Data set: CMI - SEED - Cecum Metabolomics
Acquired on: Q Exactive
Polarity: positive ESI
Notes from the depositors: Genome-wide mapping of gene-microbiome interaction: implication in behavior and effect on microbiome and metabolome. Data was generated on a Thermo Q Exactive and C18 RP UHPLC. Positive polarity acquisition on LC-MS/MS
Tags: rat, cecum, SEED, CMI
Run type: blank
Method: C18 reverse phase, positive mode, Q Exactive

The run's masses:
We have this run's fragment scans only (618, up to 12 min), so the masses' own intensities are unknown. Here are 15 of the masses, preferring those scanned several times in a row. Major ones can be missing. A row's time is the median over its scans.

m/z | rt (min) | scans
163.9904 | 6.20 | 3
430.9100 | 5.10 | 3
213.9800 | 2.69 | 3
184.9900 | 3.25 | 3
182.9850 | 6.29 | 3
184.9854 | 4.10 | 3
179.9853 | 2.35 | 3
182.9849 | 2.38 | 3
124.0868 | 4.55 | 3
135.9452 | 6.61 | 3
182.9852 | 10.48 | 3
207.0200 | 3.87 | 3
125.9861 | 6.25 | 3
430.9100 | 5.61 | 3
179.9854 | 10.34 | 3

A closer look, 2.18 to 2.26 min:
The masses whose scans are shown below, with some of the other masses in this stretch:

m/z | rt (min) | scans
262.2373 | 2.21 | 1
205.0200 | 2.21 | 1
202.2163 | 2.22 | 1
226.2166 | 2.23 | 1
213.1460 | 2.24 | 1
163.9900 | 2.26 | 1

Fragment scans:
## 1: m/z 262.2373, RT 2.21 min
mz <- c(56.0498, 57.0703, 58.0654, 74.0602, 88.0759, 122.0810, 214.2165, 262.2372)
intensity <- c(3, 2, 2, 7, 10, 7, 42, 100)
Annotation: [M+H]+ of C14H31NO3; a weak lead is N,N-bis(2-hydroxyethyl)decan-1-amine oxide, CCCCCCCCCC[N+]([O-])(CCO)CCO or something close to it.
Assigned peaks:
  56.0498 C3H6N+
  57.0703 C4H9+
  58.0654 C3H8N+
  74.0602 C3H8NO+ (loss of C11H24O2)
  88.0759 C4H10NO+ (loss of C10H22O2)
  122.0810 C4H12NO3+ (loss of C10H20)
  214.2165 C13H28NO+ (loss of CH4O2)
  262.2372 C14H32NO3+ precursor
Candidates for C14H31NO3 [M+H]+, with the chance of each:
  N,N-bis(2-hydroxyethyl)decan-1-amine oxide, CCCCCCCCCC[N+]([O-])(CCO)CCO (0.38)
  none of these (0.62)

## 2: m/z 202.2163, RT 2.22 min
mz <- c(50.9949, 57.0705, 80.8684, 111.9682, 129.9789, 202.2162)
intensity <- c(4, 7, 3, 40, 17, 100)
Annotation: Best ion formula, uncertain: C12H28NO+.

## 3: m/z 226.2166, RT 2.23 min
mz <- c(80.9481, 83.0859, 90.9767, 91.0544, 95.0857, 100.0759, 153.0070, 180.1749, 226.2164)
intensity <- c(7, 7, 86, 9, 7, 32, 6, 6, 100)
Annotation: Composition C14H28NO+; not identified further. A better scan would help confirm this.

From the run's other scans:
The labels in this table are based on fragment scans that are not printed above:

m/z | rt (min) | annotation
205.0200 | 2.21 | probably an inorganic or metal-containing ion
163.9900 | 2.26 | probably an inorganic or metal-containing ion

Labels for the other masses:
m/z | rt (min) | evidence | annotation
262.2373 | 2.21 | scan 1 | tentatively N,N-bis(2-hydroxyethyl)decan-1-amine oxide or an isomer, C14H31NO3 [M+H]+, usually a lab contaminant
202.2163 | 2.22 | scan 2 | tentatively C12H28NO+
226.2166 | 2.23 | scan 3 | probably C14H28NO+
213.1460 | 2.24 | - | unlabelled